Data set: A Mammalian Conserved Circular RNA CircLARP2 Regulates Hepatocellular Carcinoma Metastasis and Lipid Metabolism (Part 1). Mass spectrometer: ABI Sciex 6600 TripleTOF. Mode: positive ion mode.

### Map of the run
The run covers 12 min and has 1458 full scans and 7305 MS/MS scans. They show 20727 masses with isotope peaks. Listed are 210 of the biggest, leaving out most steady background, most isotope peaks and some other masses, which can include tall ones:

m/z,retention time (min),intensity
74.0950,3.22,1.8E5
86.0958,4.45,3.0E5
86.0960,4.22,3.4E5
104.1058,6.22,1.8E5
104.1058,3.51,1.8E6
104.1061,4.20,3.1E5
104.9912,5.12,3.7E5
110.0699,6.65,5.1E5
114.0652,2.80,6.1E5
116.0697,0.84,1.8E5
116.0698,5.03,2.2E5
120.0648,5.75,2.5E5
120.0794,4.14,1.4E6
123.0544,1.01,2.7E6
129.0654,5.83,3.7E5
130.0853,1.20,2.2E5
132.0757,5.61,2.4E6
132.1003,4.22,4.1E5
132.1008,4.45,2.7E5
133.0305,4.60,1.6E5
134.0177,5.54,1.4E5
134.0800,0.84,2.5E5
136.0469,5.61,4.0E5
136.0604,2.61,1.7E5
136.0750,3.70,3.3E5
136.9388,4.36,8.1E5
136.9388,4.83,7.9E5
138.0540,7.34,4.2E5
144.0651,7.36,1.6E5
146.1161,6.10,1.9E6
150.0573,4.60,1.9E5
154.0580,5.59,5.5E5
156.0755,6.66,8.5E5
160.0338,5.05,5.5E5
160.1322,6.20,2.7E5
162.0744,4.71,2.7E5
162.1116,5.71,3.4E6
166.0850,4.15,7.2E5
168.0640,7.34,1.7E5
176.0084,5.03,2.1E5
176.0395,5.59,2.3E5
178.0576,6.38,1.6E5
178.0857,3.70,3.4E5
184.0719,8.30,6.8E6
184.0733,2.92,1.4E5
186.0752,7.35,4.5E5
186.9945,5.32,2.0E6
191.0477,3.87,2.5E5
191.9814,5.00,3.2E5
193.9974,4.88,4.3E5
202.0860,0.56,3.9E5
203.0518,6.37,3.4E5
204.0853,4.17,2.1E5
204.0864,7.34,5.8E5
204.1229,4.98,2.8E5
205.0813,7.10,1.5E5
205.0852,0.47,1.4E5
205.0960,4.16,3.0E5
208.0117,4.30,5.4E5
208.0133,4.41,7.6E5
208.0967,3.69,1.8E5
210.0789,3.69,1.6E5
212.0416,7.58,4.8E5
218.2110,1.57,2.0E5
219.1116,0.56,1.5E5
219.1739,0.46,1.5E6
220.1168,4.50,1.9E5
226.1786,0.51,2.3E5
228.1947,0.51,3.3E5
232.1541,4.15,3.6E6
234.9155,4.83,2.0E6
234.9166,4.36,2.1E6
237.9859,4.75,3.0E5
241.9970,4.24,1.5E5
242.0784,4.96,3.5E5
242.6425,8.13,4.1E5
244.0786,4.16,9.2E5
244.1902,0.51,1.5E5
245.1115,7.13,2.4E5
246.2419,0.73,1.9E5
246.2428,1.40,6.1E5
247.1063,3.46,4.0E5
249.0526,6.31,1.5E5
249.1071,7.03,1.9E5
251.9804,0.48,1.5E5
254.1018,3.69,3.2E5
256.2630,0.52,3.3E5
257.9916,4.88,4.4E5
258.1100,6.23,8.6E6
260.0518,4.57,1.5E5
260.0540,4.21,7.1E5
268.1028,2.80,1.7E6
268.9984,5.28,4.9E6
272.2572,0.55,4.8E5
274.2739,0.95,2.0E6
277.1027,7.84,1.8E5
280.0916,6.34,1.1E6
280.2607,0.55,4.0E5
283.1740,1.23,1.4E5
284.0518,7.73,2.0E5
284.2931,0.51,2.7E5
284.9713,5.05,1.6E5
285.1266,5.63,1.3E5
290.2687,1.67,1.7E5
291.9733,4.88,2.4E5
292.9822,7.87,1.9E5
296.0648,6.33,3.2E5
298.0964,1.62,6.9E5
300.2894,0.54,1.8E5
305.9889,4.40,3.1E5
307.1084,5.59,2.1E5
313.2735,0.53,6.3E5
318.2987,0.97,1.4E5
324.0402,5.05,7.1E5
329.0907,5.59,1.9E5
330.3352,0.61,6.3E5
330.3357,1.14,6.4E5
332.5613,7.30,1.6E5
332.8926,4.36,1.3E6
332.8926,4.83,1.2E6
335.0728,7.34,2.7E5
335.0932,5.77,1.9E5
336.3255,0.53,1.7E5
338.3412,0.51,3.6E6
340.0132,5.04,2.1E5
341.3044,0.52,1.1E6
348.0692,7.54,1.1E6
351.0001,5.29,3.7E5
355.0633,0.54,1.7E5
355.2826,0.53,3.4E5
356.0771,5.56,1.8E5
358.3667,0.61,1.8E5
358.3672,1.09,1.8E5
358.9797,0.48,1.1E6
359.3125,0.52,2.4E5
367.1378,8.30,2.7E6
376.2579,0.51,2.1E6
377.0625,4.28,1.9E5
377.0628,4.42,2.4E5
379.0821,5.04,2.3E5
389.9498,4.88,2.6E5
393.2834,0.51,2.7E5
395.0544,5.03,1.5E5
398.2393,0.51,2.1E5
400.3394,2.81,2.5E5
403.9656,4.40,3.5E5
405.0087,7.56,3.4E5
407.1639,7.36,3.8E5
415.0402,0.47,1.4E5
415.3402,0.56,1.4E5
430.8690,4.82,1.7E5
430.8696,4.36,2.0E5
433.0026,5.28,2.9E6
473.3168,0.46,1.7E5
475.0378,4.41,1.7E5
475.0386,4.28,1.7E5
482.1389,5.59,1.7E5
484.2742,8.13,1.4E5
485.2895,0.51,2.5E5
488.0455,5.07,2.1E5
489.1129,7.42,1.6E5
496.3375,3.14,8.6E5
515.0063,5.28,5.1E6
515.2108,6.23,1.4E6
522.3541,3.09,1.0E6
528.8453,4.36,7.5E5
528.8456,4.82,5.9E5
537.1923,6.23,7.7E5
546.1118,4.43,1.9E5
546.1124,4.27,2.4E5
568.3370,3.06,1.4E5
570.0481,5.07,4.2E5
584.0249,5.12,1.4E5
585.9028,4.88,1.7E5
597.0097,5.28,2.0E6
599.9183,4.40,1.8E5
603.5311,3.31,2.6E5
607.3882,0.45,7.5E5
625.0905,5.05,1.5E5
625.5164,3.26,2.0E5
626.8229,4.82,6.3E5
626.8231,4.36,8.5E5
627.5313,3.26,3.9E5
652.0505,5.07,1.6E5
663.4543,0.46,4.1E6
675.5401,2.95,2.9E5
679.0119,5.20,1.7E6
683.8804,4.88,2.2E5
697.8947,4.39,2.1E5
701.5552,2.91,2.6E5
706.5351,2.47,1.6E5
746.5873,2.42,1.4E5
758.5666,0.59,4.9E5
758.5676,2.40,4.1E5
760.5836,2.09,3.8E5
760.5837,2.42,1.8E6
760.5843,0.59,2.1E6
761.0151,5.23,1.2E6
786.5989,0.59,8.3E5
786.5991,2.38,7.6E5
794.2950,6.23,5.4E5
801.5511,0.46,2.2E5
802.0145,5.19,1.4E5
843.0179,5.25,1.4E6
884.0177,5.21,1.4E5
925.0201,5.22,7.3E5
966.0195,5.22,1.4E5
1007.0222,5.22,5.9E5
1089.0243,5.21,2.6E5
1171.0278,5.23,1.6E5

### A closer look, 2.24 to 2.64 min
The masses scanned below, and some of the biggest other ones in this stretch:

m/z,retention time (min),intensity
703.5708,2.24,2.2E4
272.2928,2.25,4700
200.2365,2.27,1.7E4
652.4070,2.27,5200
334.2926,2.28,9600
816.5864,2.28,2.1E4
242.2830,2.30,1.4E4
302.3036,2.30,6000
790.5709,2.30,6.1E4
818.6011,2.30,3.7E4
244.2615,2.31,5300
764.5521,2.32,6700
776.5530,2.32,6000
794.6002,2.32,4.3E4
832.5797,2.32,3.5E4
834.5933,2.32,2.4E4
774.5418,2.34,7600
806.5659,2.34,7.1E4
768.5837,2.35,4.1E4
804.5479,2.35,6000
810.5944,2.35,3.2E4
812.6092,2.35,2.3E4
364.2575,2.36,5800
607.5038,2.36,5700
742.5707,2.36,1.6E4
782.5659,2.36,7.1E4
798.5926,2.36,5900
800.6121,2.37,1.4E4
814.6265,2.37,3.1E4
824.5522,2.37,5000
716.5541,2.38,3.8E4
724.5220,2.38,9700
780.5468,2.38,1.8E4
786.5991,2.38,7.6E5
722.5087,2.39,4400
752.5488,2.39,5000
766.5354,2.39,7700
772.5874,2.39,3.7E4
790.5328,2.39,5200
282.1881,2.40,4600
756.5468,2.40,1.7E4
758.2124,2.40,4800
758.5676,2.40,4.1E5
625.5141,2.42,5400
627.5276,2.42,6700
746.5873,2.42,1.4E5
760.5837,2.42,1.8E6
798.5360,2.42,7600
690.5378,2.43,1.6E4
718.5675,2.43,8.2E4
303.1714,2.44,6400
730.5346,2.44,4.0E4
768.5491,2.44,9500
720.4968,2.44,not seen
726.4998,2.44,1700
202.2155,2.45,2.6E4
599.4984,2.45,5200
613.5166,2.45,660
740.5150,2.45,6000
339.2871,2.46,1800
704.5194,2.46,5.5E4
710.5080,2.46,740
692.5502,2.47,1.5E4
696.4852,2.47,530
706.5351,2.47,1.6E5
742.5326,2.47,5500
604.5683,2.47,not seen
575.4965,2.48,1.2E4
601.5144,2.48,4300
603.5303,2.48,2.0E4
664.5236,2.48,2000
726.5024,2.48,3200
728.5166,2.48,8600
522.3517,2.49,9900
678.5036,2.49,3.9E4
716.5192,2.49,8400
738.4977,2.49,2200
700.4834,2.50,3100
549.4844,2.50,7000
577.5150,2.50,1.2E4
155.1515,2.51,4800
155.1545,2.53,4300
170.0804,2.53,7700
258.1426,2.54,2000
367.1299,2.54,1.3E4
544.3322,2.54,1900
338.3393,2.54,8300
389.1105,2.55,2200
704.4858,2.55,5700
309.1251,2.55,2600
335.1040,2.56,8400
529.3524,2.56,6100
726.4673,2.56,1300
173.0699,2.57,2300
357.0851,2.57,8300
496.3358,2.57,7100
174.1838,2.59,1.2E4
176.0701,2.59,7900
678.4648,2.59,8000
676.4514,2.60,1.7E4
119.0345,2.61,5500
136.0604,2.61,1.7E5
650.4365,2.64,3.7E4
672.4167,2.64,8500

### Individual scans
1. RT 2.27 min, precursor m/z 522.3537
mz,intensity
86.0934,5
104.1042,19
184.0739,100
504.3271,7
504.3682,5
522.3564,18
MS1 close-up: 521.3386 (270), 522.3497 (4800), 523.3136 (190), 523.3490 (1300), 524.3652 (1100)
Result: The ion is C26H53NO7P+. Class: Glycerophospholipids.

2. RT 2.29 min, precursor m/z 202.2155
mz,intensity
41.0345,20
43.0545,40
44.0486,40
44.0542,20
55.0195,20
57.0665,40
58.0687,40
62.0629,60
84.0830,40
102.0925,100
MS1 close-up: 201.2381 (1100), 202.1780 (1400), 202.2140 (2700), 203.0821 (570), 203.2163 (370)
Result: The ion is C12H28NO+. A better scan would help confirm this. Some main peaks are unassigned, so the spectrum may be mixed.

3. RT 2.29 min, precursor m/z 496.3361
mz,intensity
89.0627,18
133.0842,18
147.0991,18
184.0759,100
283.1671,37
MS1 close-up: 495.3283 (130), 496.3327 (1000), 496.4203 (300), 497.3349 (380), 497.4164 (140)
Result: Ion formula probably C24H51NO7P+. Possibly formed in the source.
Peaks: 283.1671 C12H28O5P+; 184.0759 C12H10NO+

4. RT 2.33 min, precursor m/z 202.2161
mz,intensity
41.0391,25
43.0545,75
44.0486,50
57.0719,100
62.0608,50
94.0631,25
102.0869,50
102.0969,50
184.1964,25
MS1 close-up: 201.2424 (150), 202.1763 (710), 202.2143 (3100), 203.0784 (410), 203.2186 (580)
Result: The ion is C12H28NO+. Some main peaks are unassigned, so the spectrum may be mixed.

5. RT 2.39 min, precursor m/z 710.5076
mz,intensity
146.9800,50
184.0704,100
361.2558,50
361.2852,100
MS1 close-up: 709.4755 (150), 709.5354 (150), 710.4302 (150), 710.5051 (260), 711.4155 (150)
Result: Ion formula probably C40H73NO7P+. The spectrum may be mixed.

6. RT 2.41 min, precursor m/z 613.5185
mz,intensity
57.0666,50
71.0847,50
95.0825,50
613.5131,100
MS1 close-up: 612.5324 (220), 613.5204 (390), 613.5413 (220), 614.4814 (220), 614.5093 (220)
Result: Ion formula probably C40H69O4+.

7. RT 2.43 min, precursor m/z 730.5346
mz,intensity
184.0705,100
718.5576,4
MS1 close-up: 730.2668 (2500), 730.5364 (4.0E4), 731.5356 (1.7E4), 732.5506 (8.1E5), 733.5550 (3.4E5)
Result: The ion is C40H77NO8P+. A better scan would help confirm this.

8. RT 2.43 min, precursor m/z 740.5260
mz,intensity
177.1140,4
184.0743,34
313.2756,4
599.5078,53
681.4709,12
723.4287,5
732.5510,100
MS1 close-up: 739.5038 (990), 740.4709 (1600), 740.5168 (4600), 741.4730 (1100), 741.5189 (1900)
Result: Ion formula probably C41H75NO8P+. A better scan would help confirm this.

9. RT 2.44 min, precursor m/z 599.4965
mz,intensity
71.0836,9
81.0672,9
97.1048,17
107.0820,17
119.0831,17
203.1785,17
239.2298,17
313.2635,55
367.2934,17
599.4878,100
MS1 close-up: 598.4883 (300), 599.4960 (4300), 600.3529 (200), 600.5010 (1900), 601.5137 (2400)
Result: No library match. No confident formula.

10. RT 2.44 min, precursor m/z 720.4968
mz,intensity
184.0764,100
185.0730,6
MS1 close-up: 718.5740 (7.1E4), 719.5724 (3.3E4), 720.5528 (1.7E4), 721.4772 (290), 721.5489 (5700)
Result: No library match. Ranked ion formulas (unconfirmed): C41H71NO7P+, score 0.11.

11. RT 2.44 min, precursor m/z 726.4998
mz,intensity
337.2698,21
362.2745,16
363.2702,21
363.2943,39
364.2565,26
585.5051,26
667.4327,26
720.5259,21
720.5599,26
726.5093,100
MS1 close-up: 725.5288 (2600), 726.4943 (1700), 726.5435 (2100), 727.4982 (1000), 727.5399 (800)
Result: The ion is C38H74NNaO8P+. Class: Glycerophospholipids. Another ion of the same compound would help confirm this.
Peaks: 726.5093 C38H74NNaO8P+ (precursor); 667.4327 C35H65NaO8P+ (loss of C3H9N); 337.2698 C19H38NaO3+

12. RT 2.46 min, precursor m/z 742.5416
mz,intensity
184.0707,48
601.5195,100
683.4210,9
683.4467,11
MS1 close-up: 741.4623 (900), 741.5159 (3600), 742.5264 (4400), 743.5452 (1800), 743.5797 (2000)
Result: Ion formula probably C41H77NO8P+. Class: Glycerophospholipids.
Peaks: 601.5195 C39H69O4+

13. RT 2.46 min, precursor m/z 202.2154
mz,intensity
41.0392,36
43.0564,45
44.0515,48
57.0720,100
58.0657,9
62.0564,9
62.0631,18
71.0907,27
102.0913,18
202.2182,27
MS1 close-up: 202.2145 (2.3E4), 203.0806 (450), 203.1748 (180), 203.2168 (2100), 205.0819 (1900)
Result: The ion is C12H28NO+. A better scan would help confirm this. Some main peaks are unassigned, so the spectrum may be mixed.

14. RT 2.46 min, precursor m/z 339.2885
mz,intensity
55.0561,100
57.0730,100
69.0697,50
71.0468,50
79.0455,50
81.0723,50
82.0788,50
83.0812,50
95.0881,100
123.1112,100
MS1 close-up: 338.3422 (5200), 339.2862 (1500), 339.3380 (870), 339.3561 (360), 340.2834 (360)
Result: The ion is C21H39O3+. Some main peaks are unassigned, so the spectrum may be mixed.

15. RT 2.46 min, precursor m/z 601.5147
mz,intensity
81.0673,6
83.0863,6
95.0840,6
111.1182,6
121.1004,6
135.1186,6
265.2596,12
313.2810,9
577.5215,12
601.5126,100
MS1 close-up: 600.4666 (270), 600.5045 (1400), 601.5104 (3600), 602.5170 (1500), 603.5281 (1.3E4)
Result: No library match. No confident formula. Fragments with one fitting formula: 83.0863 C6H11+.

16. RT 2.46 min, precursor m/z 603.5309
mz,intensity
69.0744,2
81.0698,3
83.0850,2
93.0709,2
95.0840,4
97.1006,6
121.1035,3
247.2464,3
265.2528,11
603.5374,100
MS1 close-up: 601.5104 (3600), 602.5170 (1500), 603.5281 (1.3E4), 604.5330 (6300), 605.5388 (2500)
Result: Ion formula probably C39H71O4+.
Peaks: 603.5374 C39H71O4+ (precursor); 265.2528 C18H33O+; 97.1006 C7H13+; 95.0840 C7H11+; 93.0709 C7H9+; 83.0850 C6H11+; 81.0698 C6H9+

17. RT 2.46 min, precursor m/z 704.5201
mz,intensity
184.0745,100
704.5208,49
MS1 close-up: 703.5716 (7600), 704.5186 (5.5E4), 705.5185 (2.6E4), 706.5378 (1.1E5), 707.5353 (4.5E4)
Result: Lipid PC 30:1 (C38H74NO8P, [M+H]+); chains and positions are not fixed.

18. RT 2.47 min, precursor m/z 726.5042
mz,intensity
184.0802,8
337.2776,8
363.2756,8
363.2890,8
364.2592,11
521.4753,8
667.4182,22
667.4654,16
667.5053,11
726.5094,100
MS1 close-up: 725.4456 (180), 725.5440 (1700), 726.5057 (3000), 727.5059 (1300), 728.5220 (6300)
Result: Elutes with scan 17, and together they fit one molecule, C38H74NO8P, as [M+H]+ there and [M+Na]+ here. That would make the ion C38H74NNaO8P+.

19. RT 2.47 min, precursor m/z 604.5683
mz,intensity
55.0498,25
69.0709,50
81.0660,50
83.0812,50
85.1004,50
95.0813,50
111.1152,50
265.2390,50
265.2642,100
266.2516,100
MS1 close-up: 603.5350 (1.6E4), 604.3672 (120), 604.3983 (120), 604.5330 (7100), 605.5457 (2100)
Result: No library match. No confident formula. Fragments with one fitting formula: 111.1152 C8H15+, 85.1004 C6H13+, 69.0709 C5H9+.

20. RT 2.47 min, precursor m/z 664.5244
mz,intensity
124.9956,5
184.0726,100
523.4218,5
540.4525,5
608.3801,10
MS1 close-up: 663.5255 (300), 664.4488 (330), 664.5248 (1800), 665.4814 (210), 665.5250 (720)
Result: Lipid: PC O-28:0 (C36H74NO7P, [M+H]+).
Peaks: 184.0726 C5H15NO4P+

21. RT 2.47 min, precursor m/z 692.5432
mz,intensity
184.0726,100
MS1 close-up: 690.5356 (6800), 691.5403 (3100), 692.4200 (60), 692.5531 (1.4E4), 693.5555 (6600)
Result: Ion formula probably C38H77NO7P+. What was isolated is the M+2 isotope of that ion.

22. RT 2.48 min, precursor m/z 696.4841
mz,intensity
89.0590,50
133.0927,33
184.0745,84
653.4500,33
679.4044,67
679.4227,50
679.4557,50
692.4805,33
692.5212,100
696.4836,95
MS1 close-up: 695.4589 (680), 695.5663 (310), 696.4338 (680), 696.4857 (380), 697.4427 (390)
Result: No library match. No confident formula. Precursor loses NH3 to 679.4557. Fragments with one fitting formula: 89.0590 C4H9O2+. The spectrum may be mixed.

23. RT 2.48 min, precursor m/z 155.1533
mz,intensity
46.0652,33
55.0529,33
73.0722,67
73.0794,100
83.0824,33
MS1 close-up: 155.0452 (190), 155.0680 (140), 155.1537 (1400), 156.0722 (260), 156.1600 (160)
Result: Likely formula C9H18N2 ([M+H]+, ion C9H19N2+). Some main peaks are unassigned, so the spectrum may be mixed.

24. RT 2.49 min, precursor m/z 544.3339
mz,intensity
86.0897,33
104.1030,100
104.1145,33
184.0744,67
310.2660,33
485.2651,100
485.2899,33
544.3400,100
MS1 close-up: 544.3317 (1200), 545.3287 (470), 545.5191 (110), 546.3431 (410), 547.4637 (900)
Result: Ion formula probably C28H51NO7P+. Class: Glycerophospholipids. A better scan would help confirm this.
Peaks: 544.3400 C28H51NO7P+ (precursor); 485.2651 C25H42O7P+ (loss of C3H9N)

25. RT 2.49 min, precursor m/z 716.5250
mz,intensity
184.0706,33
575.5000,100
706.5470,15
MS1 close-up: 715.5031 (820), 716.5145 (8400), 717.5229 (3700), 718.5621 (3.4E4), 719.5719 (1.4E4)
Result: The ion is C39H75NO8P+. Class: Glycerophospholipids. A better scan would help confirm this.
Peaks: 575.5000 C37H67O4+

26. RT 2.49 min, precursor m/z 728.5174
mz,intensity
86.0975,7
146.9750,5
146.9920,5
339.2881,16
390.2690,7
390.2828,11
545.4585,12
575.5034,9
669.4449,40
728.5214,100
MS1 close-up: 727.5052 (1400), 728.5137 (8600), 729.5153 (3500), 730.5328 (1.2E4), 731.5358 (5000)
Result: Ion formula probably C40H75NO8P+. A better scan would help confirm this.
Peaks: 728.5214 C40H75NO8P+ (precursor); 669.4449 C37H66O8P+ (loss of C3H9N); 575.5034 C37H67O4+; 339.2881 C21H39O3+; 86.0975 C5H12N+

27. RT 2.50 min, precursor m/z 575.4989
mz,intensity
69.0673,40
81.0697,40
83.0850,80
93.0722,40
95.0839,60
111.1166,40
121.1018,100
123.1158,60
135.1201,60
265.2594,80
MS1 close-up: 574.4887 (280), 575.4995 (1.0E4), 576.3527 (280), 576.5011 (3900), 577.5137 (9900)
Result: Elutes with scan 25, whose fragments include this mass, so it may be a piece formed before the scan. Going by this scan only: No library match. No confident formula. Fragments with one fitting formula: 121.1018 C9H13+, 111.1166 C8H15+, 83.0850 C6H11+, 81.0697 C6H9+.

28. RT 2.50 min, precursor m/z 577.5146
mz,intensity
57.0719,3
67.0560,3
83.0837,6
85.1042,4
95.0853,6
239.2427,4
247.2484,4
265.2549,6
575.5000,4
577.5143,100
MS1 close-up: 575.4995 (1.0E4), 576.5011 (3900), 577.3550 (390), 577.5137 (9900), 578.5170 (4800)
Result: Ion formula probably C37H69O4+.

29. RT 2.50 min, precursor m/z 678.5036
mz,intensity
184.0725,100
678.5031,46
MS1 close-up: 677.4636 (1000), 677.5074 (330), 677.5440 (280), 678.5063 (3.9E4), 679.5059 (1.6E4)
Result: Likely formula C36H72NO8P ([M+H]+, ion C36H73NO8P+). Class: Glycerophospholipids.
Peaks: 678.5031 C36H73NO8P+ (precursor); 184.0725 C5H15NO4P+

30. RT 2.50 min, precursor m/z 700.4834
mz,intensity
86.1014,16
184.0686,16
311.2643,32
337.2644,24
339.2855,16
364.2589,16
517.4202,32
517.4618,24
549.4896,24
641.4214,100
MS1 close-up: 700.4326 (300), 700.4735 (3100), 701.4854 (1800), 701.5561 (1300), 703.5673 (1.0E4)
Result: Ion formula probably C36H72NNaO8P+. Class: Glycerophospholipids.
Peaks: 549.4896 C35H65O4+; 339.2855 C19H40NaO3+

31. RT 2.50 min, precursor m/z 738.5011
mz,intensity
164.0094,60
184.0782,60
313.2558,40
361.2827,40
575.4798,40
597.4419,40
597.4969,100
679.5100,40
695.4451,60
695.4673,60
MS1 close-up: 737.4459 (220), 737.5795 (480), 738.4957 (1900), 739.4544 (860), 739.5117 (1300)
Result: Ion formula probably C41H73NO8P+. A better scan would help confirm this.
Peaks: 695.4673 C39H68O8P+ (loss of C2H5N); 597.4969 C36H70O4P+; 597.4419 C38H62O3P+; 164.0094 C4H7NO4P+

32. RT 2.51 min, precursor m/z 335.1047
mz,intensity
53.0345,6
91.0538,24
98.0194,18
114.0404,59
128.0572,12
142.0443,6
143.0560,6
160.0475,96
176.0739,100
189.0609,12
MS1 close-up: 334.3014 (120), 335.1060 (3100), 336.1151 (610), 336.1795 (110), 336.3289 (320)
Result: Putatively Penicillin G (C16H18N2O4S, [M+H]+): CC1(C)SC2C(N=C(O)Cc3ccccc3)C(=O)N2C1C(=O)O. Belongs to Carboxylic acids and derivatives.
Peaks: 176.0739 C7H14NO2S+; 91.0538 C7H7+ benzyl/tropylium

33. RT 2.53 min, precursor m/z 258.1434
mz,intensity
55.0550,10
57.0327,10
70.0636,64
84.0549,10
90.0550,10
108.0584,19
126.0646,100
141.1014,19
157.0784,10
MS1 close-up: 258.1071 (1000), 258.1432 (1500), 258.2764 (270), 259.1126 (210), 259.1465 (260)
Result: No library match. Ranked ion formulas (unconfirmed): C11H20N3O4+, score 0.51. Top candidate: [M+H]+ of C11H19N3O4. Assuming C11H20N3O4+: fragment formulas: 141.1014 C7H13N2O+, 126.0646 C5H8N3O+, 90.0550 C3H8NO2+, 84.0549 C3H6N3+, 70.0636 C4H8N+, 57.0327 C3H5O+, 55.0550 C4H7+. The spectrum may be mixed.

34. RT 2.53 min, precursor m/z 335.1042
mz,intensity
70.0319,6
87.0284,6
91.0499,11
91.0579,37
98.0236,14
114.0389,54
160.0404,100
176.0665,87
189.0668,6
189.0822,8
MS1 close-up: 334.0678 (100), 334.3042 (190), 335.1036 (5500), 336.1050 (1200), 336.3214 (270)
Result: Neutral formula C16H18N2O4S ([M+H]+); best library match Penicillin G, SMILES C(C(O)=NC1C(=O)N2C1SC(C)(C)C2C(=O)O)c1ccccc1. Compound class: Organic acids and derivatives > Carboxylic acids and derivatives.
Peaks: 189.0668 C10H9N2O2+; 160.0404 C9H6NO2+; 98.0236 C4H4NO2+; 91.0579 C4H11S+; 91.0499 C2H7N2O2+

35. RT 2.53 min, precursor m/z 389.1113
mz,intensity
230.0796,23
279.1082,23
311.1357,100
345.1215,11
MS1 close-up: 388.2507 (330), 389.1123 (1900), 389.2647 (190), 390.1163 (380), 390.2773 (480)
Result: [M+Na]+ of C17H22N2O5S; best candidate, uncertain: COC(=O)C(NC(=O)Cc1ccccc1)C1NC(C(=O)O)C(C)(C)S1. Class: Carboxylic acids and derivatives. A better scan would help confirm this.
Peaks: 345.1215 C16H22N2NaO3S+ (loss of CO2); 311.1357 C16H20N2NaO3+ (loss of CH2O2S); 279.1082 C15H16N2NaO2+
Structure candidates for C17H22N2O5S [M+Na]+, most likely first: COC(=O)C(NC(=O)Cc1ccccc1)C1NC(C(=O)O)C(C)(C)S1 65%; none of these 35%

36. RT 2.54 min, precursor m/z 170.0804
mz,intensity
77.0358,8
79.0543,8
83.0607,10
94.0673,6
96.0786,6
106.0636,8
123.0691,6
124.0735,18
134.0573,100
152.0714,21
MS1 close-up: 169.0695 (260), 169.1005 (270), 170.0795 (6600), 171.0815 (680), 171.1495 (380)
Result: C8H11NO3, seen as [M+H]+. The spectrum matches pyridoxine, Cc1ncc(CO)c(CO)c1O (MSI level 2). Belongs to Organoheterocyclic compounds / Pyridines and derivatives.
Peaks: 152.0714 C8H10NO2+ (loss of H2O); 106.0636 C7H8N+ (loss of CH2O2 + H2O); 79.0543 C6H7+ (loss of C2H5NO3)

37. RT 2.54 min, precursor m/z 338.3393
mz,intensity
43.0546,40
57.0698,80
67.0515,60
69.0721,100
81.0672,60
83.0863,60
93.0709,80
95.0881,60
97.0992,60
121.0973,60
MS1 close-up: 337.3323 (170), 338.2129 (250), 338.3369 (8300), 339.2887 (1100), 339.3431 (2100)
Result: Ion formula probably C22H44NO+. Some main peaks are unassigned, so the spectrum may be mixed.

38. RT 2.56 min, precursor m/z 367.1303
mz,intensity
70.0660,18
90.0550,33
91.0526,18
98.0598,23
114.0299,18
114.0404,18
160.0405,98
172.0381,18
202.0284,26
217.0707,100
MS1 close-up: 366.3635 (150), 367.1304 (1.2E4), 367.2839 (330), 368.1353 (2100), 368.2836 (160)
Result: Appears at about the same time as scan 35, and together they fit one molecule, C17H22N2O5S, as [M+Na]+ there and [M+H]+ here. The ion is then C17H23N2O5S+.

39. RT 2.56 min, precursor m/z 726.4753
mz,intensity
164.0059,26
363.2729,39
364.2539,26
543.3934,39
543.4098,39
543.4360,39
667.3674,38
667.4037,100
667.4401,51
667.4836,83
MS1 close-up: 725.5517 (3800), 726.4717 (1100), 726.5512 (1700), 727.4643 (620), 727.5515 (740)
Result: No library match. No confident formula. Precursor loses C3H9N to 667.4037. The spectrum may be mixed.

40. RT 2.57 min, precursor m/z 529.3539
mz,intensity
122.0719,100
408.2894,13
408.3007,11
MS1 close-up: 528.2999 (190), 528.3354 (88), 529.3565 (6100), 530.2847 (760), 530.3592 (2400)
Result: Likely formula C30H49N4O2S ([M]+, ion C30H49N4O2S+). Class: Diazines. A better scan would help confirm this.
Peaks: 122.0719 C6H8N3+
Structure candidates for C30H49N4O2S [M]+, most likely first: CCCCCCCCC=CCCCCCCCC(=O)OCCc1sc[n+](Cc2cnc(C)nc2N)c1C (in silico) 11%; none of these 89%

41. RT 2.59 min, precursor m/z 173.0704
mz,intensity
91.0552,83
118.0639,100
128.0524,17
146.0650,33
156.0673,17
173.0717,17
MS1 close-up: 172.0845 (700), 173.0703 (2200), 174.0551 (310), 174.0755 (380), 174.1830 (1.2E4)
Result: Ion formula probably C10H9N2O+. Another ion of the same compound would help confirm this.
Peaks: 173.0717 C10H9N2O+ (precursor); 118.0639 C8H8N+ (loss of C2HNO); 91.0552 C7H7+ (loss of C3H2N2O)

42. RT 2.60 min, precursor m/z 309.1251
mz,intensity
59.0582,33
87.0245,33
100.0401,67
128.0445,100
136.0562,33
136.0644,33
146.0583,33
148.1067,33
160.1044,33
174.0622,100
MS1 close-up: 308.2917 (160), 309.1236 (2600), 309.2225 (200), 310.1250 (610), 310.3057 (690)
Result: The ion is C15H21N2O3S+. A better scan would help confirm this. Some main peaks are unassigned, so the spectrum may be mixed.

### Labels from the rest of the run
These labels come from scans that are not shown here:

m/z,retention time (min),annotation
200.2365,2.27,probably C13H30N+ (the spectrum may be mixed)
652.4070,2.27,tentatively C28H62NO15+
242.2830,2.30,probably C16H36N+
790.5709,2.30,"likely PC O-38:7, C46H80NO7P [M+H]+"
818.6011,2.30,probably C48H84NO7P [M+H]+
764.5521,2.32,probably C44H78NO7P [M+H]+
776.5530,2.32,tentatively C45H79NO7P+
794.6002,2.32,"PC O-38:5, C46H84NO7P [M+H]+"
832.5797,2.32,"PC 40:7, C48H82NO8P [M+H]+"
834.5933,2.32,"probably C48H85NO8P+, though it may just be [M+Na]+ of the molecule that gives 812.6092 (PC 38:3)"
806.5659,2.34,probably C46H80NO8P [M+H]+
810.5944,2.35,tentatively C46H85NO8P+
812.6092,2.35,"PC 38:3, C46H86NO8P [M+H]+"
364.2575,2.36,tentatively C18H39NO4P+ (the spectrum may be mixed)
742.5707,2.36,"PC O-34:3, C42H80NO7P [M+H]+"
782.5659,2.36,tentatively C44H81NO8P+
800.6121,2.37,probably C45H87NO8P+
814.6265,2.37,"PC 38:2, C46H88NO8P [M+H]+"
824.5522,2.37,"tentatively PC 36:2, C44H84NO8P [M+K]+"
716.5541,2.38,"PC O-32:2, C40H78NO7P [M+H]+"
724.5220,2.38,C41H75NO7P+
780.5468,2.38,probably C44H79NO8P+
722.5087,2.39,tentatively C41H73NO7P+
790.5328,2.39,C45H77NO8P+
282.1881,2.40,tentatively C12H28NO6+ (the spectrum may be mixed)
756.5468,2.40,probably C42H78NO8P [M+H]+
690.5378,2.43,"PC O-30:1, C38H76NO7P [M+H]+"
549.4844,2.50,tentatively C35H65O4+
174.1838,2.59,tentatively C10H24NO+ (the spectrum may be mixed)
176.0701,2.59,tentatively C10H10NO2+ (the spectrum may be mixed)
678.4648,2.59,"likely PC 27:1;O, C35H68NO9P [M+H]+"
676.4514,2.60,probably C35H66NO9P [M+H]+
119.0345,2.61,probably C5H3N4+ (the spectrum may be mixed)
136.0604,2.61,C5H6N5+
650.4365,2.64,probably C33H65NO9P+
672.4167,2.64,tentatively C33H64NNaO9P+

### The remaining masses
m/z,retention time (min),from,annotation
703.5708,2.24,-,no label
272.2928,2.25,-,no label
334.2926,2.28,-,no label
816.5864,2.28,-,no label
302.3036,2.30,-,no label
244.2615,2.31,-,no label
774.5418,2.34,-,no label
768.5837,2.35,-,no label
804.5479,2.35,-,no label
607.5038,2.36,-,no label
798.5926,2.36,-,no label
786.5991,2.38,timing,probably [M+H]+ of the molecule that gives 824.5522 (tentatively PC 36:2)
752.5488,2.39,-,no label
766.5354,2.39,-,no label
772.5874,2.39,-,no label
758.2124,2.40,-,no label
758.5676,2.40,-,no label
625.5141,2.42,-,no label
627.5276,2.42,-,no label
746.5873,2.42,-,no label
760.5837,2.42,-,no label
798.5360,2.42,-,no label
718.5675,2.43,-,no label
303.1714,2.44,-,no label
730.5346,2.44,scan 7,probably C40H77NO8P+
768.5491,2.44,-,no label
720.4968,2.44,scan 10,no label
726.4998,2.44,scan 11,probably C38H74NNaO8P+
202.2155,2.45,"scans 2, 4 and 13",probably C12H28NO+ (the spectrum may be mixed)
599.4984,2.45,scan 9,no label
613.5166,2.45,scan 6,tentatively C40H69O4+
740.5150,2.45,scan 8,tentatively C41H75NO8P+
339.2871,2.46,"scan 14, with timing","C21H39O3+, probably an in-source fragment of the molecule that gives 728.5166 (tentatively C40H75NO8P+)"
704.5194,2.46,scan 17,"PC 30:1, C38H74NO8P [M+H]+"
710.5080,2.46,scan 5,tentatively C40H73NO7P+ (the spectrum may be mixed)
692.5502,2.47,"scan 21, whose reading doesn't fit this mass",no label
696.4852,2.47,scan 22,no label
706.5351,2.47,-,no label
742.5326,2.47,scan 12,tentatively C41H77NO8P+
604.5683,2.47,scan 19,no label
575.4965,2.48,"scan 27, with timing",probably an in-source fragment of the molecule that gives 716.5192 (C39H75NO8P+)
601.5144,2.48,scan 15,no label
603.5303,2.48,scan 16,tentatively C39H71O4+
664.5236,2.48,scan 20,"PC O-28:0, C36H74NO7P [M+H]+"
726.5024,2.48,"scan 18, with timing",probably [M+Na]+ of the molecule that gives 704.5194 (PC 30:1)
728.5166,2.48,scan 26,tentatively C40H75NO8P+
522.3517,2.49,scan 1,C26H53NO7P+
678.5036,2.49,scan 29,probably C36H72NO8P [M+H]+
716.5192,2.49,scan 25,probably C39H75NO8P+
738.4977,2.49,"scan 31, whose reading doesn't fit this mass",no label
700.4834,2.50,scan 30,tentatively C36H72NNaO8P+
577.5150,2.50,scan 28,tentatively C37H69O4+
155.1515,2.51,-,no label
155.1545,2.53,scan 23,probably C9H18N2 [M+H]+ (the spectrum may be mixed)
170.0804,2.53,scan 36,"putatively pyridoxine, C8H11NO3 [M+H]+"
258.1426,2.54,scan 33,no label
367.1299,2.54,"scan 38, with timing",probably [M+H]+ of the molecule that gives 389.1105 (C17H22N2O5S)
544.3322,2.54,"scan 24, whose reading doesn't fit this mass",no label
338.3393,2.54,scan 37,tentatively C22H44NO+ (the spectrum may be mixed)
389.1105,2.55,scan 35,"tentatively COC(=O)C(NC(=O)Cc1ccccc1)C1NC(C(=O)O)C(C)(C)S1, C17H22N2O5S [M+Na]+"
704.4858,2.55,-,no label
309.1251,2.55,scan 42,probably C15H21N2O3S+ (the spectrum may be mixed)
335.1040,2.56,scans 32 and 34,"putatively Penicillin G, C16H18N2O4S [M+H]+"
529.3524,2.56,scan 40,probably C30H49N4O2S [M]+
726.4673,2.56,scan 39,no label
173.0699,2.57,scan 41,tentatively C10H9N2O+
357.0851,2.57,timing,probably [M+Na]+ of the molecule that gives 335.1040 (putatively Penicillin G)
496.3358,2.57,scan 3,tentatively C24H51NO7P+

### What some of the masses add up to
- At 2.37 min, 2 masses probably come from one molecule, tentatively PC 36:2 (C44H84NO8P): 824.5522 [M+K]+ and 786.5991 [M+H]+.
- At 2.46 min, 2 masses probably come from one molecule, PC 30:1 (C38H74NO8P): 704.5194 [M+H]+ and 726.5024 [M+Na]+.
- At 2.55 min, 2 masses probably come from one molecule, tentatively COC(=O)C(NC(=O)Cc1ccccc1)C1NC(C(=O)O)C(C)(C)S1 (C17H22N2O5S): 389.1105 [M+Na]+ and 367.1299 [M+H]+.
- At 2.56 min, 2 masses probably come from one molecule, putatively Penicillin G (C16H18N2O4S): 335.1040 [M+H]+ and 357.0851 [M+Na]+.